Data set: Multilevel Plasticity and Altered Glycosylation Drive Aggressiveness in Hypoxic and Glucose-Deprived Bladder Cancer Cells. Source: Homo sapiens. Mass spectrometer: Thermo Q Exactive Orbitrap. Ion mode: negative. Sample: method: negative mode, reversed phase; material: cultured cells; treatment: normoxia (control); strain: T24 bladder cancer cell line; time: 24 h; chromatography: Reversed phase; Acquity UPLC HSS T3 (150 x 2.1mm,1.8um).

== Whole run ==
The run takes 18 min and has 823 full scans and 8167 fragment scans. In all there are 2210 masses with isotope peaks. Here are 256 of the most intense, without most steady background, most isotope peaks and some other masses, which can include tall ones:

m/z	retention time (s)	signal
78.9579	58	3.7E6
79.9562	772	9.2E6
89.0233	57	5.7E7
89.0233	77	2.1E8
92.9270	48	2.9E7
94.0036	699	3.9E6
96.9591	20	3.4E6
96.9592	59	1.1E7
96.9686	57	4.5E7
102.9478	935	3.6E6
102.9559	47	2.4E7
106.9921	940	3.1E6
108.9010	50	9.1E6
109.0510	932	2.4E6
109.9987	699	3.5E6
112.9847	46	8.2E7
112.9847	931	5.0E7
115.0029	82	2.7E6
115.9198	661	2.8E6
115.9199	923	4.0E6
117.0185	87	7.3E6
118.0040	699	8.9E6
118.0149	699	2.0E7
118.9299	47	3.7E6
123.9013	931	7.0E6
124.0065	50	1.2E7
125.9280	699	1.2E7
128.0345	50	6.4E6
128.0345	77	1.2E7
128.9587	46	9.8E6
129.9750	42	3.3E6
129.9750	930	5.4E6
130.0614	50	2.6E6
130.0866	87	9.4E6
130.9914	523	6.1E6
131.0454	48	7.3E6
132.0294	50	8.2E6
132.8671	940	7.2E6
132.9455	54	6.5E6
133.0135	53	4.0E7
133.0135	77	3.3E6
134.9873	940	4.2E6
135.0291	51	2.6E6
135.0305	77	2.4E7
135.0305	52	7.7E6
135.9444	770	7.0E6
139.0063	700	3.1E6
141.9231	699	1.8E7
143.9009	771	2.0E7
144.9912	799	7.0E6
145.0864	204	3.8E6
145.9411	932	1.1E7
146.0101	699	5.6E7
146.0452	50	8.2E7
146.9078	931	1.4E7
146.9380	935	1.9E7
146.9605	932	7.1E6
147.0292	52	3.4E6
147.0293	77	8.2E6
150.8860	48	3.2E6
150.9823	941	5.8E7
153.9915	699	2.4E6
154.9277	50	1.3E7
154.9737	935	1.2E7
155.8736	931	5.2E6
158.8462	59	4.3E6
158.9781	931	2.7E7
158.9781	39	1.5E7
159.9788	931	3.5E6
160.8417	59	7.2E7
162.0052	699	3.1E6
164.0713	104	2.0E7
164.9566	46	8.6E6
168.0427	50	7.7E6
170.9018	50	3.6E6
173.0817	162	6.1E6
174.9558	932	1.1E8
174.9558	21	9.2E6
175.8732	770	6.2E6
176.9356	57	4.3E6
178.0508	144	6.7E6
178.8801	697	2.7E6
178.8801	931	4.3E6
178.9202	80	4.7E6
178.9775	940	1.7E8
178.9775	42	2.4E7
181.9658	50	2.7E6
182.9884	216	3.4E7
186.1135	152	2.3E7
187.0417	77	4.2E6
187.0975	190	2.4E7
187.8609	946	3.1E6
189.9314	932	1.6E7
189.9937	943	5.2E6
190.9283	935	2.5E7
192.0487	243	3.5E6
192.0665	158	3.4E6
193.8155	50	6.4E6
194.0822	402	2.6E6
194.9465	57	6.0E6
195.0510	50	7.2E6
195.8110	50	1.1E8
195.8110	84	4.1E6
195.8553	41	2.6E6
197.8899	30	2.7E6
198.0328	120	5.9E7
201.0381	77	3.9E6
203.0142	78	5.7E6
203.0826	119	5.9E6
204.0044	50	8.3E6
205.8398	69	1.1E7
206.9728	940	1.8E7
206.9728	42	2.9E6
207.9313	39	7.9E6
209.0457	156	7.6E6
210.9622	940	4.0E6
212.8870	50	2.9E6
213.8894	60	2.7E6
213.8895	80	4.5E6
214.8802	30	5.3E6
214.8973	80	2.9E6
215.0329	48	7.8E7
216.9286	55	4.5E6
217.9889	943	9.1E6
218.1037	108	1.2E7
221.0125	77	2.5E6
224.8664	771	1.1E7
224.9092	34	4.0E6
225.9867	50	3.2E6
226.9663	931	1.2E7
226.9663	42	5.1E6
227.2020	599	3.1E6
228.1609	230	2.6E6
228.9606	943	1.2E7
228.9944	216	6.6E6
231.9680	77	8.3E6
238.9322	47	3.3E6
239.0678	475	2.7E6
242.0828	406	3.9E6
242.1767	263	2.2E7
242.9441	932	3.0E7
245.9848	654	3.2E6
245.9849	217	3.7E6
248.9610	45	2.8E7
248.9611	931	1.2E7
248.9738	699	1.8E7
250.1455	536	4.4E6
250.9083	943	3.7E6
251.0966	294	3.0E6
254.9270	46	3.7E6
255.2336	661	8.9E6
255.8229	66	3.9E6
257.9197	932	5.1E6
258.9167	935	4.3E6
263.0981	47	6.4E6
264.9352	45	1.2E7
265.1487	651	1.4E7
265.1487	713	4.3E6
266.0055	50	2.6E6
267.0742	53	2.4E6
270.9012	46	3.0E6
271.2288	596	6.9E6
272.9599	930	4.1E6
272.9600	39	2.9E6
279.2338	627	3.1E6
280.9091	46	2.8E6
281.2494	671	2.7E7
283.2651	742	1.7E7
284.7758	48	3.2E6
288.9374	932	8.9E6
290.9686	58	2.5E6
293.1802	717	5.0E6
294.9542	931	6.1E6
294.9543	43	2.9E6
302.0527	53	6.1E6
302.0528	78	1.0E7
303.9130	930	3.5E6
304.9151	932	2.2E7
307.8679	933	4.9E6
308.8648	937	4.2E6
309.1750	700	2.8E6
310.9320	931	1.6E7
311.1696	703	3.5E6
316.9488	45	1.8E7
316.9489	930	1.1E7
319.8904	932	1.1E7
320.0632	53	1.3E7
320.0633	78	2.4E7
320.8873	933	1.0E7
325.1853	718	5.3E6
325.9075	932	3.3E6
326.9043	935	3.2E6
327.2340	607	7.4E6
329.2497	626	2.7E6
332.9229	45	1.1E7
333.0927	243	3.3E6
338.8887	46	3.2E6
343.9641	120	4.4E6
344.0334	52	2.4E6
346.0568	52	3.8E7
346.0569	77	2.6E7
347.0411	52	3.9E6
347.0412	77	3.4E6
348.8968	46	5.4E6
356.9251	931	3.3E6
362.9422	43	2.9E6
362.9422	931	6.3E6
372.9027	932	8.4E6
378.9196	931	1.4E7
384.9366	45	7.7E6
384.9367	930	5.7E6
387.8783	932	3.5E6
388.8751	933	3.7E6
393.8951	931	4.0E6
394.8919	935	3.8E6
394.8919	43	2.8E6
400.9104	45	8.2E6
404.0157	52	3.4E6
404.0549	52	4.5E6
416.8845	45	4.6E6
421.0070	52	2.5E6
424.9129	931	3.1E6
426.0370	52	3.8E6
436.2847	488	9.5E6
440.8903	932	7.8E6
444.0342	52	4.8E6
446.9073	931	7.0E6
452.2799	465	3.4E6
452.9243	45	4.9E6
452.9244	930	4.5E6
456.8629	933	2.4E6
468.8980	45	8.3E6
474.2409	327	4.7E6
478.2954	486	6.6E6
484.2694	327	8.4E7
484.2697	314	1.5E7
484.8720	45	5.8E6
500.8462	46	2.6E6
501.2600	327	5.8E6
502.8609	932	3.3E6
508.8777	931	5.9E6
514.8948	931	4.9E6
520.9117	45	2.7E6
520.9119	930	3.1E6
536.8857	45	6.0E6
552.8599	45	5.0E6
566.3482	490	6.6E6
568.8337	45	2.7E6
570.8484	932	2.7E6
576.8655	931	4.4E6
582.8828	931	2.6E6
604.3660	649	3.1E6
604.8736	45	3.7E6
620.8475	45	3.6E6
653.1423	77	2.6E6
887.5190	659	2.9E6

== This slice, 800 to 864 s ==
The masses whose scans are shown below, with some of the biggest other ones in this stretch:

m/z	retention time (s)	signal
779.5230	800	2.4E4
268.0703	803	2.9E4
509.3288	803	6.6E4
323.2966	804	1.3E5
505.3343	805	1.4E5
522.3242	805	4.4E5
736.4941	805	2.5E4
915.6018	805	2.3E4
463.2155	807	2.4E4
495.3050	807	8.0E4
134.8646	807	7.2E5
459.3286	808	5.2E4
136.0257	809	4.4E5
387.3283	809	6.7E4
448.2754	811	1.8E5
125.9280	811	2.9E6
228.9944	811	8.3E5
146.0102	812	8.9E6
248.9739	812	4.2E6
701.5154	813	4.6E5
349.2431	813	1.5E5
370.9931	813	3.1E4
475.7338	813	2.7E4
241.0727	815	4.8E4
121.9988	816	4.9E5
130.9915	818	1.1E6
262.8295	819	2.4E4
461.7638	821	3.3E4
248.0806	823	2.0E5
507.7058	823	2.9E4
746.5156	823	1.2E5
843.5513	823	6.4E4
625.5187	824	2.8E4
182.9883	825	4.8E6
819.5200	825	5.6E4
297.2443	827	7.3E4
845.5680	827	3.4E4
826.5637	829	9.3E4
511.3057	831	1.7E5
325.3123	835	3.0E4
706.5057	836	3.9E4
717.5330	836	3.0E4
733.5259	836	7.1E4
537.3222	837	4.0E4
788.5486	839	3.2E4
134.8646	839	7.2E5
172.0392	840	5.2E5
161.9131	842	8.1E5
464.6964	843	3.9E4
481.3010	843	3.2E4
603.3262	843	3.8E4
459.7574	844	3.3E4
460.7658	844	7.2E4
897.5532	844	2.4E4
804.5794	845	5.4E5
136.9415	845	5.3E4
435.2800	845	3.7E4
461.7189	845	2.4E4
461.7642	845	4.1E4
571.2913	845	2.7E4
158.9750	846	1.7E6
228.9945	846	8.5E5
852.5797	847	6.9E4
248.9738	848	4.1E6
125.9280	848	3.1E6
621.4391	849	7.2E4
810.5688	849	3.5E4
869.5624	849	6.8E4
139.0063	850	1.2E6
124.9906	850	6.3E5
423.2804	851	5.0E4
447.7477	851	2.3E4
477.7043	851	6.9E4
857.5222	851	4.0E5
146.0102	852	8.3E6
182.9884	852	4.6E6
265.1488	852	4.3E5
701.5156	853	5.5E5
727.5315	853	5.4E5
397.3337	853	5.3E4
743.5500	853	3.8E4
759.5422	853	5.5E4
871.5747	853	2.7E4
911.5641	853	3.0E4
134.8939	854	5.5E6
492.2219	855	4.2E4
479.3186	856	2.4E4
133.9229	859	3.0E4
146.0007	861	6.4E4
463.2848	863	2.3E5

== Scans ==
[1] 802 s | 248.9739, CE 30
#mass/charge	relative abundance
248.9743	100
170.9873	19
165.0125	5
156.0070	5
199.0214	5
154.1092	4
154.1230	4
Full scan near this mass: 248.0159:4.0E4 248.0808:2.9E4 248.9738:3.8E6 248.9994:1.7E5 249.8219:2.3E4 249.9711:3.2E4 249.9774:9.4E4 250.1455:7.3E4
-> Likely inorganic or metal-containing ion. A better scan would help confirm this. Estimated probability 0.78.

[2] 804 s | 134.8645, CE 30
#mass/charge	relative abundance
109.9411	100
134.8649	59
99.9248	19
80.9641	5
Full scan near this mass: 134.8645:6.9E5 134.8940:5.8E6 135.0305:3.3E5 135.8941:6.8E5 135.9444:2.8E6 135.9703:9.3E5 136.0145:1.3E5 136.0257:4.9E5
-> Likely inorganic or metal-containing ion. Estimated probability 0.80. The spectrum may be mixed.

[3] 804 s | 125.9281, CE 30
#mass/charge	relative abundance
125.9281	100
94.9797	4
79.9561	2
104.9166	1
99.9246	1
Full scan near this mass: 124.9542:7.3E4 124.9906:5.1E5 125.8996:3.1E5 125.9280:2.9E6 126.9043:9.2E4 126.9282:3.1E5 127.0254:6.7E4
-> Likely inorganic or metal-containing ion. Estimated probability 0.65.

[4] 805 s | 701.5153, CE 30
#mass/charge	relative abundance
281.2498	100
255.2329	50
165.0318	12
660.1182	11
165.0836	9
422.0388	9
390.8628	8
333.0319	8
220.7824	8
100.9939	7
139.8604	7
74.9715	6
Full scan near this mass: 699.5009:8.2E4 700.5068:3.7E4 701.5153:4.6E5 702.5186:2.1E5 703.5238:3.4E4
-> Tentative composition C39H74O8P-. A better scan would help confirm this.

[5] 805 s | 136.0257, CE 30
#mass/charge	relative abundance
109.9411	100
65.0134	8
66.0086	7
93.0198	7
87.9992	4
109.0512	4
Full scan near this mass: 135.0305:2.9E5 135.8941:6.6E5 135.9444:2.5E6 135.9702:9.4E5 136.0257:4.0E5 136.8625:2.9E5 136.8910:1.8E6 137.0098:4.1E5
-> Likely formula C4H3N5O ([M-H]-, ion C4H2N5O-). Much of the strong signal is not assigned to this ion. The spectrum may be mixed.

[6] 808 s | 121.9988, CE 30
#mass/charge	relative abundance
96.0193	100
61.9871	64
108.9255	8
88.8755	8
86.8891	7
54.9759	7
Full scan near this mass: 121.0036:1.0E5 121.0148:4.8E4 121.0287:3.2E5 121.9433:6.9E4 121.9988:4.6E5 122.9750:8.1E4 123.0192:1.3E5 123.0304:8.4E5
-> Likely inorganic or metal-containing ion. Estimated probability 0.65.

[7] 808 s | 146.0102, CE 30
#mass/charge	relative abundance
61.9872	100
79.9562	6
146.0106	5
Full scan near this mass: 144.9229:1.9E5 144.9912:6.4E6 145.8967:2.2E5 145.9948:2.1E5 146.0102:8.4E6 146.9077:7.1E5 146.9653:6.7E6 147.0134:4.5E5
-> Likely inorganic or metal-containing ion. A better scan would help confirm this. Estimated probability 0.78.

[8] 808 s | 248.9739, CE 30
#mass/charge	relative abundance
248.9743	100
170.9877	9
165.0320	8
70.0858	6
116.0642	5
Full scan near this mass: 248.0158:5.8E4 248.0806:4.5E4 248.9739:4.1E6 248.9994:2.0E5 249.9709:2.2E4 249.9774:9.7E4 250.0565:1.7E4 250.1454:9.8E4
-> Likely inorganic or metal-containing ion. A better scan would help confirm this. Estimated probability 0.78.

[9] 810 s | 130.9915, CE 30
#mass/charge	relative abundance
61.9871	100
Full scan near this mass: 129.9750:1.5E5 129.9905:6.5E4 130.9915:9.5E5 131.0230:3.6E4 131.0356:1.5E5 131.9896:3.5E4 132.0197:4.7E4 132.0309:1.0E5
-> Likely inorganic or metal-containing ion. Estimated probability 0.65.

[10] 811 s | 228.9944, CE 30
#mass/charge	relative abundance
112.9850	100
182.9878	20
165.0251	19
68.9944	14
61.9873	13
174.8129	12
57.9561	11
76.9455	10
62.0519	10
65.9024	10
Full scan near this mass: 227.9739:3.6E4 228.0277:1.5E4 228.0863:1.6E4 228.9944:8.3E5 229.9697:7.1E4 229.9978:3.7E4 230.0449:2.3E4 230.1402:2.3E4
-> Composition C4H3F6O4-; not identified further. Estimated probability 0.95.
Peak formulas, by exact mass:
  68.9944 CF3- (loss of C3H3F3O4)
  112.9850 C2F3O2- (loss of C2H3F3O2)
  182.9878 C3HF6O2- (loss of CH2O2)

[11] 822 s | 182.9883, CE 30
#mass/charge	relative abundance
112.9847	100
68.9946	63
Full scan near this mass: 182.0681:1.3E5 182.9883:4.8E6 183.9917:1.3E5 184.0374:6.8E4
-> Composition C3HF6O2-; not identified further. Estimated probability 0.99. Class: Organooxygen compounds.
Peak formulas, by exact mass:
  68.9946 CF3- (loss of C2HF3O2)
  112.9847 C2F3O2- (loss of CHF3)

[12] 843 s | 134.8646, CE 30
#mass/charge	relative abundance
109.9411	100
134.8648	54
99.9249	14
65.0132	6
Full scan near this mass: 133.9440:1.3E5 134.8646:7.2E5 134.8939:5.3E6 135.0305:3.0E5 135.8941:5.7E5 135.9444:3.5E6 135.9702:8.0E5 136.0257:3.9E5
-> Likely inorganic or metal-containing ion. Estimated probability 0.80. The spectrum may be mixed.

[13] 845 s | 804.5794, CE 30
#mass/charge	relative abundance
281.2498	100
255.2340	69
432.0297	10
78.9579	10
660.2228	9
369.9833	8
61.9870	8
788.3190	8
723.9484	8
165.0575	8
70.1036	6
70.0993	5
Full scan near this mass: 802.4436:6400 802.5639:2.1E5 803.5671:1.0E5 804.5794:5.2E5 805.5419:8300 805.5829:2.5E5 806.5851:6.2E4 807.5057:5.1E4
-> Composition C43H83NO10P-; not identified further. A better scan would help confirm this.

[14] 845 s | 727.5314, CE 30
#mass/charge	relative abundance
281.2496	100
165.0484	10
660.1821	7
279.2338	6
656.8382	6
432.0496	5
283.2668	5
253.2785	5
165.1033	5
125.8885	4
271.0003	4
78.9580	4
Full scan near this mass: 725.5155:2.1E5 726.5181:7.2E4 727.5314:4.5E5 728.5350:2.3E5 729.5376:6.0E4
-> [M-H]- of C41H77O8P; a weak lead is CCCCCCCCC=CCCCCCCCC(=O)OCC(COP(=O)(O)OCC)OC(=O)CCCCCCCC=CCCCCCCCC or something close to it. A better scan would help confirm this. Estimated probability 0.62.
Ranked candidates for C41H77O8P [M-H]-:
  CCCCCCCCC=CCCCCCCCC(=O)OCC(COP(=O)(O)OCC)OC(=O)CCCCCCCC=CCCCCCCCC: 42%
  other: 58%
Peak formulas, by exact mass:
  78.9580 O3P-
  279.2338 C18H31O2-
  281.2496 C18H33O2-

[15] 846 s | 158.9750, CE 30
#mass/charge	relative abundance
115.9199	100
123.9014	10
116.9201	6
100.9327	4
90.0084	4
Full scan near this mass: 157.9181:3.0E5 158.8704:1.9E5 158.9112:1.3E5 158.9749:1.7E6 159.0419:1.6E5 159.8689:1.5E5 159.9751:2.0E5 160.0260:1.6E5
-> Likely inorganic or metal-containing ion. Estimated probability 0.80.

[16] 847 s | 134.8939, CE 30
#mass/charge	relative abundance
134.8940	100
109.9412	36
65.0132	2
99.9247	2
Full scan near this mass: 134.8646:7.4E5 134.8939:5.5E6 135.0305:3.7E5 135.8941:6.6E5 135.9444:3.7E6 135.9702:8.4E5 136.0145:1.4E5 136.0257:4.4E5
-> Likely inorganic or metal-containing ion. Estimated probability 0.80.

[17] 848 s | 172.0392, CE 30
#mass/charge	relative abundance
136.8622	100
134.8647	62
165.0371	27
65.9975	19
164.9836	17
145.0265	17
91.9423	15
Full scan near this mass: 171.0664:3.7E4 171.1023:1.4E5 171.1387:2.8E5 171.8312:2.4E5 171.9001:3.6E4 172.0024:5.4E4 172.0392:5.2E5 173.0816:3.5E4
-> Likely inorganic or metal-containing ion. Estimated probability 0.80.

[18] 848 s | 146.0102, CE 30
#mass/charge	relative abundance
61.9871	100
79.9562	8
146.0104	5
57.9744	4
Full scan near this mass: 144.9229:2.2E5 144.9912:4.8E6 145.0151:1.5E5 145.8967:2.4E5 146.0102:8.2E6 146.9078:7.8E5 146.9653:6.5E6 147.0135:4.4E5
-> Likely inorganic or metal-containing ion. A better scan would help confirm this. Estimated probability 0.77.

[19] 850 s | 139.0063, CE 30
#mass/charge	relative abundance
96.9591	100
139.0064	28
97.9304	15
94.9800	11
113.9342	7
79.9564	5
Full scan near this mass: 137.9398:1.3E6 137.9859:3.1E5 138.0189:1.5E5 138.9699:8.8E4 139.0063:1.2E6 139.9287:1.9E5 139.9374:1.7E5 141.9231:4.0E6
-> Likely formula C3H8O4S ([M-H]-, ion C3H7O4S-). Estimated probability 0.85.
Ranked candidates for C3H8O4S [M-H]-:
  propan-2-yl hydrogen sulfate, CC(C)OS(=O)(=O)O: 24%
  propyl hydrogen sulfate, CCCOS(=O)(=O)O: 21%
  2-hydroxypropane-1-sulfonic acid, CC(O)CS(=O)(=O)O: 5%
  other: 50%
Peak formulas, by exact mass:
  94.9800 CH3O3S- (loss of C2H4O)
  96.9591 HO4S- (loss of C3H6)
  139.0064 C3H7O4S- (precursor)

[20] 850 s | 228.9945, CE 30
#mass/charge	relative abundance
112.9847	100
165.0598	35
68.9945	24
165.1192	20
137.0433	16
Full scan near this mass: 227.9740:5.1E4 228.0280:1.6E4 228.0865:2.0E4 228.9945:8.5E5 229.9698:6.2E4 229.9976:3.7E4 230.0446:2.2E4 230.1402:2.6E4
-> Tentative composition C4H3F6O4-. Estimated probability 0.85.
Peak formulas, by exact mass:
  68.9945 CF3- (loss of C3H3F3O4)
  112.9847 C2F3O2- (loss of C2H3F3O2)

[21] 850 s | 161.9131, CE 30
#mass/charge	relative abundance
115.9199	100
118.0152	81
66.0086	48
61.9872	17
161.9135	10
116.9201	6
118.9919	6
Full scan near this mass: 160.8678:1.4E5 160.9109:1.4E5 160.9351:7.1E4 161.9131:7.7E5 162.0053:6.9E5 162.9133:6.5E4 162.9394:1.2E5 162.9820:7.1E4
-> Likely inorganic or metal-containing ion. Estimated probability 0.80. The spectrum may be mixed.

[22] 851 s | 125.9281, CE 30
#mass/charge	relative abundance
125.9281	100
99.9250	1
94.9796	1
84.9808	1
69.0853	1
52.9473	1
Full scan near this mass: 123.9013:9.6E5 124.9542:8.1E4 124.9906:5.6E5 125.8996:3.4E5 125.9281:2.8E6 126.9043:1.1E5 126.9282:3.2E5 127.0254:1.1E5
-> Likely inorganic or metal-containing ion. Estimated probability 0.65.

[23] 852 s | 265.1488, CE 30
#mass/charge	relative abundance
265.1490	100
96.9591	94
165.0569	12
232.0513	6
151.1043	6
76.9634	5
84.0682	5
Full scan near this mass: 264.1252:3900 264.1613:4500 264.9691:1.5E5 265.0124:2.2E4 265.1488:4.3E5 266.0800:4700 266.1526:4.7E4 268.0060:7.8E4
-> [M-H]- of C12H26O4S; a weak lead is Dodecyl sulfate, CCCCCCCCCCCCOS(=O)(=O)O or something close to it. Estimated probability 0.52. Class: Organic sulfuric acids and derivatives.
Peak formulas, by exact mass:
  96.9591 HO4S- (loss of C12H24)
  165.0569 C6H13O3S- (loss of C6H12O)
  265.1490 C12H25O4S- (precursor)

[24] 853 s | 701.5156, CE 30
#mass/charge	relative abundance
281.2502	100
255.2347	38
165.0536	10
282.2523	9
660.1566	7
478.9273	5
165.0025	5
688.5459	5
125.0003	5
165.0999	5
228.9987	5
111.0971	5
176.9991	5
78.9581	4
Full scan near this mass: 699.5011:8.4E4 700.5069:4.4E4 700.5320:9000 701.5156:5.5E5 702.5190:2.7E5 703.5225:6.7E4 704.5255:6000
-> Composition C39H74O8P-; not identified further. A better scan would help confirm this.

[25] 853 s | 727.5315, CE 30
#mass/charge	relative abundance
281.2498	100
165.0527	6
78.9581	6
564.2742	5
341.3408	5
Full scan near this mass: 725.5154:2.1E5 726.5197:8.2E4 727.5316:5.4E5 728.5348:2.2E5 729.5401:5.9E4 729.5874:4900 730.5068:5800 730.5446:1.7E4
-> [M-H]- of C41H77O8P; a weak lead is CCCCCCCCC=CCCCCCCCC(=O)OCC(COP(=O)(O)OCC)OC(=O)CCCCCCCC=CCCCCCCCC or something close to it.

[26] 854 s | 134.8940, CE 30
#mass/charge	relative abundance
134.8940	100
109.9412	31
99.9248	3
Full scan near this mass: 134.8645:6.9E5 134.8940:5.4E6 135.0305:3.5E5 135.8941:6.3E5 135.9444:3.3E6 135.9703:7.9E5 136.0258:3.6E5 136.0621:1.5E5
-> Likely inorganic or metal-containing ion. Estimated probability 0.80.

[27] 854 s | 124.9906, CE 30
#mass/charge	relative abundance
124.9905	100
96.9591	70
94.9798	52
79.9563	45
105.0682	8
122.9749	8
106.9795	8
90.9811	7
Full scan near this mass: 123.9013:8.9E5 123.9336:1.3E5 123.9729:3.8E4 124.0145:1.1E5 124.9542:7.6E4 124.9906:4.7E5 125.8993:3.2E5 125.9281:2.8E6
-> Likely inorganic or metal-containing ion. Estimated probability 0.80.

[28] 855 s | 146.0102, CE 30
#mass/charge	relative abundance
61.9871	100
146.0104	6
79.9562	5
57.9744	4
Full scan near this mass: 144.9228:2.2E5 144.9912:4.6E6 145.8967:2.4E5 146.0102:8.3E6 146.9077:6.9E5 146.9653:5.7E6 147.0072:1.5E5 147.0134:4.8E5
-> Likely inorganic or metal-containing ion. A better scan would help confirm this. Estimated probability 0.78.

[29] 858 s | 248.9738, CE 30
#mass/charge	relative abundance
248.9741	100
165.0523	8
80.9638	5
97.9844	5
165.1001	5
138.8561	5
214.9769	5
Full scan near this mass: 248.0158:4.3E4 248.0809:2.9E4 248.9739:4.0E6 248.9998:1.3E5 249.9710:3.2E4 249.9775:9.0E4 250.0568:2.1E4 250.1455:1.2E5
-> Likely inorganic or metal-containing ion. Estimated probability 0.65.

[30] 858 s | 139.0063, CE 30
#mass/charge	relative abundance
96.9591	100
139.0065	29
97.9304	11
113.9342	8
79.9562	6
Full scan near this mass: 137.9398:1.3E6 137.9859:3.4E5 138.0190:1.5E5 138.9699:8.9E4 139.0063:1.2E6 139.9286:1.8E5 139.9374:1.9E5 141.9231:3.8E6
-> Likely formula C3H8O4S ([M-H]-, ion C3H7O4S-). Estimated probability 0.85.
Ranked candidates for C3H8O4S [M-H]-:
  propan-2-yl hydrogen sulfate, CC(C)OS(=O)(=O)O: 24%
  propyl hydrogen sulfate, CCCOS(=O)(=O)O: 21%
  2-hydroxypropane-1-sulfonic acid, CC(O)CS(=O)(=O)O: 5%
  other: 50%
Peak formulas, by exact mass:
  96.9591 HO4S- (loss of C3H6)
  139.0065 C3H7O4S- (precursor)

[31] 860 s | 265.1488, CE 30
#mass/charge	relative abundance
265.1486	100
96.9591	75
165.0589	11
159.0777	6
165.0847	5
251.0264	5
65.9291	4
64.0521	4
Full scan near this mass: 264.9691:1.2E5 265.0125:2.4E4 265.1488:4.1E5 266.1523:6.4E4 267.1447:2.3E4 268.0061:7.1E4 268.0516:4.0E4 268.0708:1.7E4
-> [M-H]- of C12H26O4S; a weak lead is Dodecyl sulfate, CCCCCCCCCCCCOS(=O)(=O)O or something close to it. Estimated probability 0.52. Class: Organic sulfuric acids and derivatives.
Peak formulas, by exact mass:
  96.9591 HO4S- (loss of C12H24)
  165.0589 C6H13O3S- (loss of C6H12O)
  265.1486 C12H25O4S- (precursor)

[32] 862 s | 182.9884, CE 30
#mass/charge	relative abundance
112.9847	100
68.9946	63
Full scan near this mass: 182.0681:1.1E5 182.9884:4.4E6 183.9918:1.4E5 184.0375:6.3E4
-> Composition C3HF6O2-; not identified further. Estimated probability 0.99.
Peak formulas, by exact mass:
  68.9946 CF3- (loss of C2HF3O2)
  112.9847 C2F3O2- (loss of CHF3)

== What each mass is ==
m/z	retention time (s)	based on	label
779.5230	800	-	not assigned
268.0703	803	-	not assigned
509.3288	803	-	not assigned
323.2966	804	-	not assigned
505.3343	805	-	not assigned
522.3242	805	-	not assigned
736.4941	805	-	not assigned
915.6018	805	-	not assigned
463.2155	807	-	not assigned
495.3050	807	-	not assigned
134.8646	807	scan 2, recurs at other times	probably an inorganic or metal-containing ion (perhaps background, or a peak's tail)
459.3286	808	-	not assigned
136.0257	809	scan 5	probably C4H3N5O [M-H]- (the spectrum may be mixed)
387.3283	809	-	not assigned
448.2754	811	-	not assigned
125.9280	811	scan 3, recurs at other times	probably an inorganic or metal-containing ion (perhaps background, or a peak's tail)
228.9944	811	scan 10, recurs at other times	C4H3F6O4- (perhaps background, or a peak's tail)
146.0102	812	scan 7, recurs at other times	probably an inorganic or metal-containing ion (perhaps background, or a peak's tail)
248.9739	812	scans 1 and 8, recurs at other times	probably an inorganic or metal-containing ion (perhaps background, or a peak's tail)
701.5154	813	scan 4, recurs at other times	tentatively C39H74O8P- (perhaps background, or a peak's tail)
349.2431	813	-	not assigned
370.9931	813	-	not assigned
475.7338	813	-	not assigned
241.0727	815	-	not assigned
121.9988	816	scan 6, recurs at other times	probably an inorganic or metal-containing ion (perhaps background, or a peak's tail)
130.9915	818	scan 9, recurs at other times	probably an inorganic or metal-containing ion (perhaps background, or a peak's tail)
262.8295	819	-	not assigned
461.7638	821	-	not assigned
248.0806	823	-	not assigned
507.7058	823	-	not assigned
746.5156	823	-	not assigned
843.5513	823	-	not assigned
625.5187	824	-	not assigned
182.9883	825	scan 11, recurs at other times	C3HF6O2- (perhaps background, or a peak's tail)
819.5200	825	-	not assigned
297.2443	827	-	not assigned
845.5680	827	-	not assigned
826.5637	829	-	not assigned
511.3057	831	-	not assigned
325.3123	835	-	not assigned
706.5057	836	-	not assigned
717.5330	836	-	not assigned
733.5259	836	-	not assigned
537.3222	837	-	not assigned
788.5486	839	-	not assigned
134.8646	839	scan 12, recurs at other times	probably an inorganic or metal-containing ion (perhaps background, or a peak's tail)
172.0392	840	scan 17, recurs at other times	probably an inorganic or metal-containing ion (perhaps background, or a peak's tail)
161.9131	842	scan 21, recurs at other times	probably an inorganic or metal-containing ion (perhaps background, or a peak's tail)
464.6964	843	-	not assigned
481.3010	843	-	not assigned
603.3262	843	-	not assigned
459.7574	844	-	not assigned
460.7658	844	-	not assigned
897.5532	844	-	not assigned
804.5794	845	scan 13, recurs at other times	probably C43H83NO10P- (perhaps background, or a peak's tail)
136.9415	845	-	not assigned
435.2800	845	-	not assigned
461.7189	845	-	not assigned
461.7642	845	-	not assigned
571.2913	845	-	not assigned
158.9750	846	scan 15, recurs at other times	probably an inorganic or metal-containing ion (perhaps background, or a peak's tail)
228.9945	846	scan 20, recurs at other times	tentatively C4H3F6O4- (perhaps background, or a peak's tail)
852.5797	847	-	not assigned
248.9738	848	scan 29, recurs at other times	probably an inorganic or metal-containing ion (perhaps background, or a peak's tail)
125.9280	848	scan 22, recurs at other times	probably an inorganic or metal-containing ion (perhaps background, or a peak's tail)
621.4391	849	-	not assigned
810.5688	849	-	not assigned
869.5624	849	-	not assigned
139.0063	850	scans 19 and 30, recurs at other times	probably C3H8O4S [M-H]- (perhaps background, or a peak's tail)
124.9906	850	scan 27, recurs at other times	probably an inorganic or metal-containing ion (perhaps background, or a peak's tail)
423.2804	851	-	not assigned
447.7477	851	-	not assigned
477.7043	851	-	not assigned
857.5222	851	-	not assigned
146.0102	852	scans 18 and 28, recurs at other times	probably an inorganic or metal-containing ion (perhaps background, or a peak's tail)
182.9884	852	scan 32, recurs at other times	C3HF6O2- (perhaps background, or a peak's tail)
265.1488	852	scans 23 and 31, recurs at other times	tentatively Dodecyl sulfate or an isomer, C12H26O4S [M-H]-, usually a lab contaminant (perhaps background, or a peak's tail)
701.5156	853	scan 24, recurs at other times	probably C39H74O8P- (perhaps background, or a peak's tail)
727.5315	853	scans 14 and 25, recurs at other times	tentatively CCCCCCCCC=CCCCCCCCC(=O)OCC(COP(=O)(O)OCC)OC(=O)CCCCCCCC=CCCCCCCCC or an isomer, C41H77O8P [M-H]- (perhaps background, or a peak's tail)
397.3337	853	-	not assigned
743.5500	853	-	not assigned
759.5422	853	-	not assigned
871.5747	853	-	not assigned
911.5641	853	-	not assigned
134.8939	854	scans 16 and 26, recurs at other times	probably an inorganic or metal-containing ion (perhaps background, or a peak's tail)
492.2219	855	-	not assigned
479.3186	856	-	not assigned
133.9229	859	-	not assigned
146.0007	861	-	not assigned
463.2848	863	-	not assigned